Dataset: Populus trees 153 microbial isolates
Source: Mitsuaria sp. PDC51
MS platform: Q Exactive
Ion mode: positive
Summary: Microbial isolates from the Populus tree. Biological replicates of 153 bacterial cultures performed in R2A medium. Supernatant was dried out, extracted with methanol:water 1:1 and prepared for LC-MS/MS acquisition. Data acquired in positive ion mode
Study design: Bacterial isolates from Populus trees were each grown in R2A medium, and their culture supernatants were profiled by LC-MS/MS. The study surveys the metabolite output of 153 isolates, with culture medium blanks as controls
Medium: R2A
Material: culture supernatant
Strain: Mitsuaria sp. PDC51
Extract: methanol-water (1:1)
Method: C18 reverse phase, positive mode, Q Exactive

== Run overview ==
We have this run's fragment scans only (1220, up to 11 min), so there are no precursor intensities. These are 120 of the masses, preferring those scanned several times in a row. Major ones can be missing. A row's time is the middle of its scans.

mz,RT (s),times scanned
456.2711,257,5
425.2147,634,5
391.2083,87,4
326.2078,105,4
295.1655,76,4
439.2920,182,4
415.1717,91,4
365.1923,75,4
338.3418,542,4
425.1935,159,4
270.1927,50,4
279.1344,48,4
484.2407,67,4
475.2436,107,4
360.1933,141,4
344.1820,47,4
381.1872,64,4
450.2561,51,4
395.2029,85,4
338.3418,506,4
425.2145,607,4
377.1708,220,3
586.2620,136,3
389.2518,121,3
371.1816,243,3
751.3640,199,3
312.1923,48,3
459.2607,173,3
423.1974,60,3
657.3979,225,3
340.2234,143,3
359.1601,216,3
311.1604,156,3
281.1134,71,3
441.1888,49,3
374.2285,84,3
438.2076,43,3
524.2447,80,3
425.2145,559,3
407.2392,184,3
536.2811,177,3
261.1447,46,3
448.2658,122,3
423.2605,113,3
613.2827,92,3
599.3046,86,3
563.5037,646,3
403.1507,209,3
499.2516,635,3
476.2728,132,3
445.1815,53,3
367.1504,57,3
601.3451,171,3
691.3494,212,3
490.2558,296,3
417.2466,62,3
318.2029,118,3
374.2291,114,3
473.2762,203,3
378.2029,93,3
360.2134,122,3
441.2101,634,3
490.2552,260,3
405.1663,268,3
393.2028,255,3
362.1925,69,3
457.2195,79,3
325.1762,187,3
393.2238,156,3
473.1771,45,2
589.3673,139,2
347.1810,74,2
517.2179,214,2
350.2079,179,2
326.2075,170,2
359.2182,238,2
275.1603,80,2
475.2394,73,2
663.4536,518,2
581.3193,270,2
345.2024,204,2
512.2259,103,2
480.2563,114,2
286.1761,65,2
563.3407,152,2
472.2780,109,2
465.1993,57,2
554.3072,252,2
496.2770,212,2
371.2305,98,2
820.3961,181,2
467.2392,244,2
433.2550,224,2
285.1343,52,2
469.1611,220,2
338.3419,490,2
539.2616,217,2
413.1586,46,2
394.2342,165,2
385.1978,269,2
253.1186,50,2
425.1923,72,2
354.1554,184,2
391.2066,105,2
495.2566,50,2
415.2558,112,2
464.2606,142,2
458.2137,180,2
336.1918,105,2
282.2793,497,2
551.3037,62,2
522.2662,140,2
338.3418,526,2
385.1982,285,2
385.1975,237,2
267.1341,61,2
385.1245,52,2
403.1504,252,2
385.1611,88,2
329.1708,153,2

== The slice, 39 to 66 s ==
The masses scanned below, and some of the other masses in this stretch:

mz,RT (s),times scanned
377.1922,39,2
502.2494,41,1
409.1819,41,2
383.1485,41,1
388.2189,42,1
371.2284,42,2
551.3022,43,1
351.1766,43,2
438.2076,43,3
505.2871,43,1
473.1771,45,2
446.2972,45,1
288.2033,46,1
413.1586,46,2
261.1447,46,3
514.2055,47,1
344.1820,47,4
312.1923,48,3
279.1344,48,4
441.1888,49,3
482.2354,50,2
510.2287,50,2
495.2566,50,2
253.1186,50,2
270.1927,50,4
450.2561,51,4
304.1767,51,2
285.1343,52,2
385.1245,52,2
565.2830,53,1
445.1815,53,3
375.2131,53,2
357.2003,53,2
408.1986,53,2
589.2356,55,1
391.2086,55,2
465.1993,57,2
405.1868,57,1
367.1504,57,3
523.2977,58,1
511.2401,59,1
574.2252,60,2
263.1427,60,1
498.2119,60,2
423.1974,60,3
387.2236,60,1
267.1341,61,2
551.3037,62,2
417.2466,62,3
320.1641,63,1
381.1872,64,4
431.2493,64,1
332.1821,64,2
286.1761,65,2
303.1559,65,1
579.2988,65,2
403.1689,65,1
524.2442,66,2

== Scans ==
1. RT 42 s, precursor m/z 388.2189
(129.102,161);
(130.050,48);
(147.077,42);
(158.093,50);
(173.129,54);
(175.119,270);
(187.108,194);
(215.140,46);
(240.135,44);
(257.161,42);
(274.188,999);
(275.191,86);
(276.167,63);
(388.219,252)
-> C16H30N5O6+; most likely C16H29N5O6 as [M+H]+. No structure assigned. This scan alone may not settle the call. Confidence 0.84.
Annotated peaks:
388.219 C16H30N5O6+ precursor
276.167 C10H22N5O4+
274.188 C11H24N5O3+
257.161 C11H21N4O3+
240.135 C11H18N3O3+
215.140 C10H19N2O3+
187.108 C8H15N2O3+
175.119 C6H15N4O2+
173.129 C8H17N2O2+
158.093 C6H12N3O2+
147.077 C5H11N2O3+
130.050 C5H8NO3+

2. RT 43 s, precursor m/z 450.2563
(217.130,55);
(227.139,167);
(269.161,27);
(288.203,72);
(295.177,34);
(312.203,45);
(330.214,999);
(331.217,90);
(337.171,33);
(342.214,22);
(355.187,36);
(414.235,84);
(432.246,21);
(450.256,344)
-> No formula scored well. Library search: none.

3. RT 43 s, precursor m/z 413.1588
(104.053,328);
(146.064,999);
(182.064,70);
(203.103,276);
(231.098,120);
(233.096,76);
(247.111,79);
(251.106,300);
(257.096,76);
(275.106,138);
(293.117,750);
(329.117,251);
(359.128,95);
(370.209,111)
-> Mass differences fit C6H10O5 to 251.106. Tentative formulas, best first: C15H29N2O9S+ 0.13. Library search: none.

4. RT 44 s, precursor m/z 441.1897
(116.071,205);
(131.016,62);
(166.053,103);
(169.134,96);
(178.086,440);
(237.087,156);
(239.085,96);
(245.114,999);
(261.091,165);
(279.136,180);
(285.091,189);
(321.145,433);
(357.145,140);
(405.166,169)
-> Mass differences fit C6H10O5 to 279.136. Fragments with one fitting formula: 169.134 C9H17N2O+, 116.071 C5H10NO2+. No formula scored well. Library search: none.

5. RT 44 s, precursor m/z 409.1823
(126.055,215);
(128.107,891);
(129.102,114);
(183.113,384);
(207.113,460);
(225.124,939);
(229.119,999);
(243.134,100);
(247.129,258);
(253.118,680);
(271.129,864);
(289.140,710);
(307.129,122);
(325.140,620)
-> C16H29N2O10+; most likely C16H28N2O10 as [M+H]+. No structure assigned. Confidence 0.75.
Annotated peaks:
325.140 C15H21N2O6+
307.129 C15H19N2O5+
289.140 C12H21N2O6+
271.129 C12H19N2O5+
247.129 C10H19N2O5+
243.134 C11H19N2O4+
229.119 C10H17N2O4+
225.124 C11H17N2O3+
207.113 C11H15N2O2+
183.113 C9H15N2O2+
128.107 C7H14NO+
126.055 C6H8NO2+

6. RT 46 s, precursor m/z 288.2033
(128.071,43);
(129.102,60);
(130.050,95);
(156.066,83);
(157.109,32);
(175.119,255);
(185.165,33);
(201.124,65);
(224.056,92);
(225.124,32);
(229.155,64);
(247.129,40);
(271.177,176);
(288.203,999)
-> Tentative composition C12H26N5O3+. Confidence 0.68. Likely class: Carboxylic acids and derivatives.
Structure candidates for C12H25N5O3 [M+H]+, most likely first:
NCCCCCC(=O)NC(CCCN=C(N)N)C(=O)O, p=0.13
Arginylleucine, CC(C)CC(NC(=O)C(N)CCCNC(=N)N)C(=O)O, p=0.10
LR dipeptide, CC(C)CC(N)C(=O)NC(CCCN=C(N)N)C(=O)O, p=0.10
something else, p=0.67
Annotated peaks:
288.203 C12H26N5O3+ precursor
271.177 C12H23N4O3+
229.155 C11H21N2O3+
201.124 C9H17N2O3+
185.165 C10H21N2O+
175.119 C6H15N4O2+
157.109 C6H13N4O+
156.066 C7H10NO3+
130.050 C5H8NO3+
128.071 C6H10NO2+

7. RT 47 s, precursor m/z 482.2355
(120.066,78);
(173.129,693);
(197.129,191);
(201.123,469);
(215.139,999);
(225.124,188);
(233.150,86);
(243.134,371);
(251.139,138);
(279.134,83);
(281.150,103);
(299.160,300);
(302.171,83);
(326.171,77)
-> Tentative composition C19H36N3O11+. Confidence 0.68.
Annotated peaks:
302.171 C13H24N3O5+
299.160 C14H23N2O5+
251.139 C13H19N2O3+
243.134 C11H19N2O4+
233.150 C10H21N2O4+
225.124 C11H17N2O3+
215.139 C10H19N2O3+
201.123 C9H17N2O3+
197.129 C10H17N2O2+
173.129 C8H17N2O2+

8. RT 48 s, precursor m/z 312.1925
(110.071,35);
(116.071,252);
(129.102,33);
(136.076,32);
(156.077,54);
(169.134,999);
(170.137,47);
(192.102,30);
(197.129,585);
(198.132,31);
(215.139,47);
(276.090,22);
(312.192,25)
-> Tentatively Pro-Val-Pro, CC(C)C(NC(=O)C1CCCN1)C(=O)N1CCCC1C(=O)O or a related isomer (C15H25N3O4, [M+H]+). Confidence 0.52. Likely class: Carboxylic acids and derivatives.
Structure candidates for C15H25N3O4 [M+H]+, most likely first:
Pro-Val-Pro, CC(C)C(NC(=O)C1CCCN1)C(=O)N1CCCC1C(=O)O, p=0.42
Val-pro-pro, CC(C)C(N)C(=O)N1CCCC1C(=O)N1CCCC1C(=O)O, p=0.11
something else, p=0.47
Annotated peaks:
312.192 C15H26N3O4+ precursor
215.139 C10H19N2O3+
197.129 C10H17N2O2+
169.134 C9H17N2O+
156.077 C6H10N3O2+
116.071 C5H10NO2+

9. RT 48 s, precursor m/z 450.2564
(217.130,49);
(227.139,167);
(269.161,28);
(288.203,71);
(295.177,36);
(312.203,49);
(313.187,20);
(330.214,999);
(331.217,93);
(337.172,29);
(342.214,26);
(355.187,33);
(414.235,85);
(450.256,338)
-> No formula scored well. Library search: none.

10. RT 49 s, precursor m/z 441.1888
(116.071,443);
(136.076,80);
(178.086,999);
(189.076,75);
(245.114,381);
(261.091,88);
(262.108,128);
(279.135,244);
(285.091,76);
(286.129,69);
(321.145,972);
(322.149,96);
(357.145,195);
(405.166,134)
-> Tentative composition C20H29N2O9+. This scan alone may not settle the call. Confidence 0.68.
Annotated peaks:
405.166 C20H25N2O7+
357.145 C19H21N2O5+
321.145 C16H21N2O5+
286.129 C13H20NO6+
279.135 C14H19N2O4+
262.108 C14H16NO4+
261.091 C18H13O2+
245.114 C10H17N2O5+
189.076 C8H13O5+
178.086 C10H12NO2+
116.071 C5H10NO2+

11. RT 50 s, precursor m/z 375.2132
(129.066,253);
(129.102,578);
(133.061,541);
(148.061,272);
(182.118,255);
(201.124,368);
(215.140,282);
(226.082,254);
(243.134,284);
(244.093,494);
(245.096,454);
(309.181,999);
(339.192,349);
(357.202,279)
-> C17H31N2O7+; most likely C17H30N2O7 as [M+H]+. No structure assigned. Confidence 0.86.
Annotated peaks:
357.202 C17H29N2O6+
339.192 C17H27N2O5+
309.181 C16H25N2O4+
243.134 C11H19N2O4+
215.140 C10H19N2O3+
201.124 C9H17N2O3+
182.118 C10H16NO2+
148.061 C5H10NO4+
133.061 C4H9N2O3+
129.066 C5H9N2O2+

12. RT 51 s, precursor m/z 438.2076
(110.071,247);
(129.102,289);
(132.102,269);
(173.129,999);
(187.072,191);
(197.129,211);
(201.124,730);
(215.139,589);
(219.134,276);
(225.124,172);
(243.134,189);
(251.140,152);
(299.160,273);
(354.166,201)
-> C17H32N3O10+; most likely C17H31N3O10 as [M+H]+. No structure assigned. Confidence 0.89.
Annotated peaks:
354.166 C16H24N3O6+
299.160 C14H23N2O5+
243.134 C11H19N2O4+
225.124 C11H17N2O3+
219.134 C9H19N2O4+
215.139 C10H19N2O3+
201.124 C9H17N2O3+
197.129 C10H17N2O2+
187.072 C7H11N2O4+
173.129 C8H17N2O2+
132.102 C6H14NO2+
110.071 C5H8N3+

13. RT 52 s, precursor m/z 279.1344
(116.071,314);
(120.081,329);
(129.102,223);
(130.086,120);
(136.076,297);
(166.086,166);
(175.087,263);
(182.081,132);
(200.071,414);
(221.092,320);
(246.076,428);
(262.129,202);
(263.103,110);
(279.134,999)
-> C14H19N2O4+; most likely C14H18N2O4 as [M+H]+. No structure assigned. Confidence 0.98.
Annotated peaks:
279.134 C14H19N2O4+ precursor
263.103 C13H15N2O4+
221.092 C11H13N2O3+
200.071 C12H10NO2+
182.081 C9H12NO3+
175.087 C10H11N2O+
166.086 C9H12NO2+
130.086 C6H12NO2+
116.071 C5H10NO2+

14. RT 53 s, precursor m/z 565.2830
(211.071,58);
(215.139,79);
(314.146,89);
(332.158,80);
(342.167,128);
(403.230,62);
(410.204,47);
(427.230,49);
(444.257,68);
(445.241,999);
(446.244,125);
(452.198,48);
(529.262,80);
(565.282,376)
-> Tentative composition C22H41N6O11+. This ion alone may not settle the call. Confidence 0.61.
Annotated peaks:
565.282 C22H41N6O11+ precursor
529.262 C22H37N6O9+
452.198 C16H30N5O10+
410.204 C17H32NO10+
403.230 C16H31N6O6+
342.167 C15H24N3O6+
332.158 C12H22N5O6+
314.146 C12H20N5O5+
215.139 C10H19N2O3+
211.071 C9H11N2O4+

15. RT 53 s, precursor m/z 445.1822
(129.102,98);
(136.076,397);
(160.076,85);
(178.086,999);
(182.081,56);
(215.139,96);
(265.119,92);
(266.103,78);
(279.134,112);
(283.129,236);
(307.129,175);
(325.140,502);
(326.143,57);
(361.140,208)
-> C19H29N2O10+; most likely C19H28N2O10 as [M+H]+. No structure assigned. Confidence 0.87.
Annotated peaks:
361.140 C18H21N2O6+
325.140 C15H21N2O6+
307.129 C15H19N2O5+
283.129 C13H19N2O5+
279.134 C14H19N2O4+
266.103 C13H16NO5+
265.119 C13H17N2O4+
215.139 C10H19N2O3+
182.081 C9H12NO3+
178.086 C10H12NO2+
160.076 C10H10NO+

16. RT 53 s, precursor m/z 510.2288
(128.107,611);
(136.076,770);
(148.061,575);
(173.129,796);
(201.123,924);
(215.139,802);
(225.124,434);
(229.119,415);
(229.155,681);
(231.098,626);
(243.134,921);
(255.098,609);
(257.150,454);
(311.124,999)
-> Tentative composition C20H36N3O12+. Confidence 0.64.
Annotated peaks:
257.150 C12H21N2O4+
255.098 C11H15N2O5+
243.134 C11H19N2O4+
231.098 C9H15N2O5+
229.155 C11H21N2O3+
229.119 C10H17N2O4+
225.124 C11H17N2O3+
215.139 C10H19N2O3+
201.123 C9H17N2O3+
173.129 C8H17N2O2+
148.061 C5H10NO4+
128.107 C7H14NO+

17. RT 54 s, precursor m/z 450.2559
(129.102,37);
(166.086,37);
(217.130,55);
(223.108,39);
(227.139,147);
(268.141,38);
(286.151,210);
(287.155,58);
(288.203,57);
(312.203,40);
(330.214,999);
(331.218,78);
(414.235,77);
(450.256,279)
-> No formula scored well. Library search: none.

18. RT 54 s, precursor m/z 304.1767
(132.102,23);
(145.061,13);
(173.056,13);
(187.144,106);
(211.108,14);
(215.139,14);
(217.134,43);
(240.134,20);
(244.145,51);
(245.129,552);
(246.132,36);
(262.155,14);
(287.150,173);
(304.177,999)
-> Tentatively N=C(N)NCCCC1NC(=O)C(Cc2ccccc2)NC1=O or a related isomer (C15H21N5O2, [M+H]+). Confidence 0.63. Likely class: Carboxylic acids and derivatives.
Annotated peaks:
304.177 C15H22N5O2+ precursor
287.150 C15H19N4O2+
245.129 C14H17N2O2+
244.145 C14H18N3O+
217.134 C13H17N2O+
187.144 C9H19N2O2+
132.102 C6H14NO2+

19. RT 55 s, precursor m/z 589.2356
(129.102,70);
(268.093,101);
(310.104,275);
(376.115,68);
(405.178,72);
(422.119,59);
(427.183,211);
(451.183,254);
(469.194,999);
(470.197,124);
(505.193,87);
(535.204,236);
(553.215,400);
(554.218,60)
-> Mass differences fit 2 H2O to 553.215, 3 H2O to 535.204, C6H10O5 to 427.183. Tentative formulas, best first: C24H37N4O13+ 0.37. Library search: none.

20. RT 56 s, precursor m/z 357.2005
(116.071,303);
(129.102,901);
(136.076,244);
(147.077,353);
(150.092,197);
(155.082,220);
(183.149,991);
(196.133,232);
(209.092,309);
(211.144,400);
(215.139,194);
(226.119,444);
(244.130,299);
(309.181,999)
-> Fragments with one fitting formula: 155.082 C7H11N2O2+, 150.092 C9H12NO+, 147.077 C5H11N2O3+, 116.071 C5H10NO2+. No formula scored well. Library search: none.

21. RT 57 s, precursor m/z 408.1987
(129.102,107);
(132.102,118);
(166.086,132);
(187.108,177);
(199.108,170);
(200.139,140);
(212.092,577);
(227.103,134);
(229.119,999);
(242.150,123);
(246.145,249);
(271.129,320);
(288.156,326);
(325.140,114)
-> C16H30N3O9+; most likely C16H29N3O9 as [M+H]+. No structure assigned. Confidence 0.76.
Annotated peaks:
325.140 C15H21N2O6+
288.156 C12H22N3O5+
271.129 C12H19N2O5+
246.145 C10H20N3O4+
242.150 C11H20N3O3+
229.119 C10H17N2O4+
227.103 C10H15N2O4+
212.092 C10H14NO4+
200.139 C9H18N3O2+
199.108 C9H15N2O3+
187.108 C8H15N2O3+
166.086 C9H12NO2+
132.102 C6H14NO2+

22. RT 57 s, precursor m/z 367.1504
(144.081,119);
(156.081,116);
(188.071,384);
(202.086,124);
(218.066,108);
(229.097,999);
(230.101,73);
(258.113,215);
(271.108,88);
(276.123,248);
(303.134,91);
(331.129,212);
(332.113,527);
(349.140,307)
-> [M+H]+ of C17H22N2O7; probably 1-beta-D-Glucopyranosyl-L-tryptophan, NC(Cc1cn(C2OC(CO)C(O)C(O)C2O)c2ccccc12)C(=O)O or a near isomer. Confidence 0.84.
Annotated peaks:
349.140 C17H21N2O6+
332.113 C17H18NO6+
331.129 C17H19N2O5+
303.134 C16H19N2O4+
276.123 C15H18NO4+
271.108 C15H15N2O3+
258.113 C15H16NO3+
229.097 C13H13N2O2+
218.066 C8H12NO6+
202.086 C12H12NO2+
188.071 C11H10NO2+
156.081 C11H10N+
144.081 C10H10N+

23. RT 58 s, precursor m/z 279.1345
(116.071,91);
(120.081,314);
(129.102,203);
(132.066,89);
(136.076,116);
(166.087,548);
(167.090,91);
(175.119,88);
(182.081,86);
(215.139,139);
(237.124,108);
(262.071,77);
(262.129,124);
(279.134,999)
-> C14H19N2O4+; most likely C14H18N2O4 as [M+H]+. No structure assigned. Confidence 0.89. Likely class: Carboxylic acids and derivatives. This scan alone may not settle the call.
Annotated peaks:
279.134 C14H19N2O4+ precursor
237.124 C12H17N2O3+
182.081 C9H12NO3+
166.087 C9H12NO2+
132.066 C5H10NO3+
116.071 C5H10NO2+

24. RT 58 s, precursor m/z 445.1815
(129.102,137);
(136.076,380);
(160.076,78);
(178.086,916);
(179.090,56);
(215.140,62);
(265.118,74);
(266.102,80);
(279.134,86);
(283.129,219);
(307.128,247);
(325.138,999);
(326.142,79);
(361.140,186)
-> C19H29N2O10+; most likely C19H28N2O10 as [M+H]+. No structure assigned. Confidence 0.87.
Annotated peaks:
361.140 C18H21N2O6+
325.138 C15H21N2O6+
307.128 C15H19N2O5+
283.129 C13H19N2O5+
279.134 C14H19N2O4+
266.102 C13H16NO5+
265.118 C13H17N2O4+
215.140 C10H19N2O3+
178.086 C10H12NO2+
160.076 C10H10NO+

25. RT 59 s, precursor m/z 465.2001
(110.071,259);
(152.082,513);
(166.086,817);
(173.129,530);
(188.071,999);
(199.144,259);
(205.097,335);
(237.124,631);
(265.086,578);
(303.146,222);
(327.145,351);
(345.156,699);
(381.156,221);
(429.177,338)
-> Fragments with one fitting formula: 173.129 C8H17N2O2+, 152.082 C7H10N3O+, 110.071 C5H8N3+. No formula scored well. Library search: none.

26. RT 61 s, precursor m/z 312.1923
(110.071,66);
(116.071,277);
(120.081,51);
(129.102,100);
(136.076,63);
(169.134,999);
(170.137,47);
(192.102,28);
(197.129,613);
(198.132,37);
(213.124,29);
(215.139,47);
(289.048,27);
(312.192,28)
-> Tentatively Pro-Val-Pro, CC(C)C(NC(=O)C1CCCN1)C(=O)N1CCCC1C(=O)O or a related isomer (C15H25N3O4, [M+H]+). Confidence 0.51. Likely class: Carboxylic acids and derivatives.
Structure candidates for C15H25N3O4 [M+H]+, most likely first:
Pro-Val-Pro, CC(C)C(NC(=O)C1CCCN1)C(=O)N1CCCC1C(=O)O, p=0.41
Val-pro-pro, CC(C)C(N)C(=O)N1CCCC1C(=O)N1CCCC1C(=O)O, p=0.11
something else, p=0.48
Annotated peaks:
312.192 C15H26N3O4+ precursor
215.139 C10H19N2O3+
197.129 C10H17N2O2+
169.134 C9H17N2O+
116.071 C5H10NO2+
110.071 C5H8N3+

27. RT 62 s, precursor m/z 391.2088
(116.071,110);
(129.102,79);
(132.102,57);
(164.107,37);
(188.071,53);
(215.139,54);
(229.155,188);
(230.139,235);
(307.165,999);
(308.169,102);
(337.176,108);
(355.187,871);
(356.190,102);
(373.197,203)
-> Tentative composition C17H31N2O8+. Confidence 0.76.
Annotated peaks:
373.197 C17H29N2O7+
355.187 C17H27N2O6+
337.176 C17H25N2O5+
307.165 C16H23N2O4+
230.139 C11H20NO4+
229.155 C11H21N2O3+
215.139 C10H19N2O3+
188.071 C11H10NO2+
132.102 C6H14NO2+
116.071 C5H10NO2+

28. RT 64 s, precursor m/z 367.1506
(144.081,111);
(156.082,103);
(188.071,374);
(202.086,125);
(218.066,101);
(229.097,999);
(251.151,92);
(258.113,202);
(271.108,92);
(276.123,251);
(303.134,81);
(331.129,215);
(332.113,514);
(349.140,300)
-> [M+H]+ of C17H22N2O7; probably 1-beta-D-Glucopyranosyl-L-tryptophan, NC(Cc1cn(C2OC(CO)C(O)C(O)C2O)c2ccccc12)C(=O)O or a near isomer. Confidence 0.83.
Annotated peaks:
349.140 C17H21N2O6+
332.113 C17H18NO6+
331.129 C17H19N2O5+
303.134 C16H19N2O4+
276.123 C15H18NO4+
271.108 C15H15N2O3+
258.113 C15H16NO3+
229.097 C13H13N2O2+
218.066 C8H12NO6+
202.086 C12H12NO2+
188.071 C11H10NO2+
144.081 C10H10N+

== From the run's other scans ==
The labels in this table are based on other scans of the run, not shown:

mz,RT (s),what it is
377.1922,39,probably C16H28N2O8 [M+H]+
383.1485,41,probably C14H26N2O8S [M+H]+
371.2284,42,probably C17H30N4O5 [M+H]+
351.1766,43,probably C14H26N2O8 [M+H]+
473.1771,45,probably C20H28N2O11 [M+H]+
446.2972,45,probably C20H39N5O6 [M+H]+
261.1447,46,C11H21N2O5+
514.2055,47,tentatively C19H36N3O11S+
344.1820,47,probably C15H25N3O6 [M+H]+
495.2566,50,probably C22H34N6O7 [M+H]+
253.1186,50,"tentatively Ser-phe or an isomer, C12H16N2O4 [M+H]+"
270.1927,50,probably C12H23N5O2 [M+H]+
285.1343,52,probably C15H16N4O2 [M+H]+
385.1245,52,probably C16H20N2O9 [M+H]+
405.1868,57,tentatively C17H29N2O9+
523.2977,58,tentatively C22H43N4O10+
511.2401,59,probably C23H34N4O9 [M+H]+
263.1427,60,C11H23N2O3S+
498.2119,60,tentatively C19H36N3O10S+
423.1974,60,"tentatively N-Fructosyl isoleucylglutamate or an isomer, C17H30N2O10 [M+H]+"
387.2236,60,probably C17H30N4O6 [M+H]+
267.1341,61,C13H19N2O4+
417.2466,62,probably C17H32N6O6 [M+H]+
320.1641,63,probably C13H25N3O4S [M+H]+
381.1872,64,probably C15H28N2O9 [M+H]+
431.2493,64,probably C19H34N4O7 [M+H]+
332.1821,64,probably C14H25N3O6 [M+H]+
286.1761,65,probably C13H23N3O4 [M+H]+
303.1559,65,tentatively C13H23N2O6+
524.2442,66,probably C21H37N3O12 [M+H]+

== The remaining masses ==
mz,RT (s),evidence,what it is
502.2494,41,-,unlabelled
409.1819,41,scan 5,probably C16H28N2O10 [M+H]+
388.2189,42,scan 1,probably C16H29N5O6 [M+H]+
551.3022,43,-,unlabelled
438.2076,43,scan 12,probably C17H31N3O10 [M+H]+
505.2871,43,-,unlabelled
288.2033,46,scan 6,tentatively C12H26N5O3+
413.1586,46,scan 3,unlabelled
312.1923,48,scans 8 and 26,"tentatively Pro-Val-Pro or an isomer, C15H25N3O4 [M+H]+"
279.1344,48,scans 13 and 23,probably C14H18N2O4 [M+H]+
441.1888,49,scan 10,tentatively C20H29N2O9+
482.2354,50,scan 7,tentatively C19H36N3O11+
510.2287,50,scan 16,tentatively C20H36N3O12+
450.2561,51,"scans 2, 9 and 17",unlabelled
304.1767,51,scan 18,"tentatively N=C(N)NCCCC1NC(=O)C(Cc2ccccc2)NC1=O or an isomer, C15H21N5O2 [M+H]+"
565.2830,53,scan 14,tentatively C22H41N6O11+
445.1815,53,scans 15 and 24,probably C19H28N2O10 [M+H]+
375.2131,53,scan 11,probably C17H30N2O7 [M+H]+
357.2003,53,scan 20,unlabelled
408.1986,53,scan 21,probably C16H29N3O9 [M+H]+
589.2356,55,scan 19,unlabelled
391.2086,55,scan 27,tentatively C17H31N2O8+
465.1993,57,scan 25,unlabelled
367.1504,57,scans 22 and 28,"likely 1-beta-D-Glucopyranosyl-L-tryptophan or an isomer, C17H22N2O7 [M+H]+"
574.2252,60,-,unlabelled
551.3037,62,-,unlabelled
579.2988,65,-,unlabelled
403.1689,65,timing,probably [M+Na]+ of the molecule that gives 381.1872 (C15H28N2O9)

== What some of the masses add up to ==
- At 64 s, 2 masses probably come from one molecule, C15H28N2O9: 381.1872 [M+H]+ and 403.1689 [M+Na]+.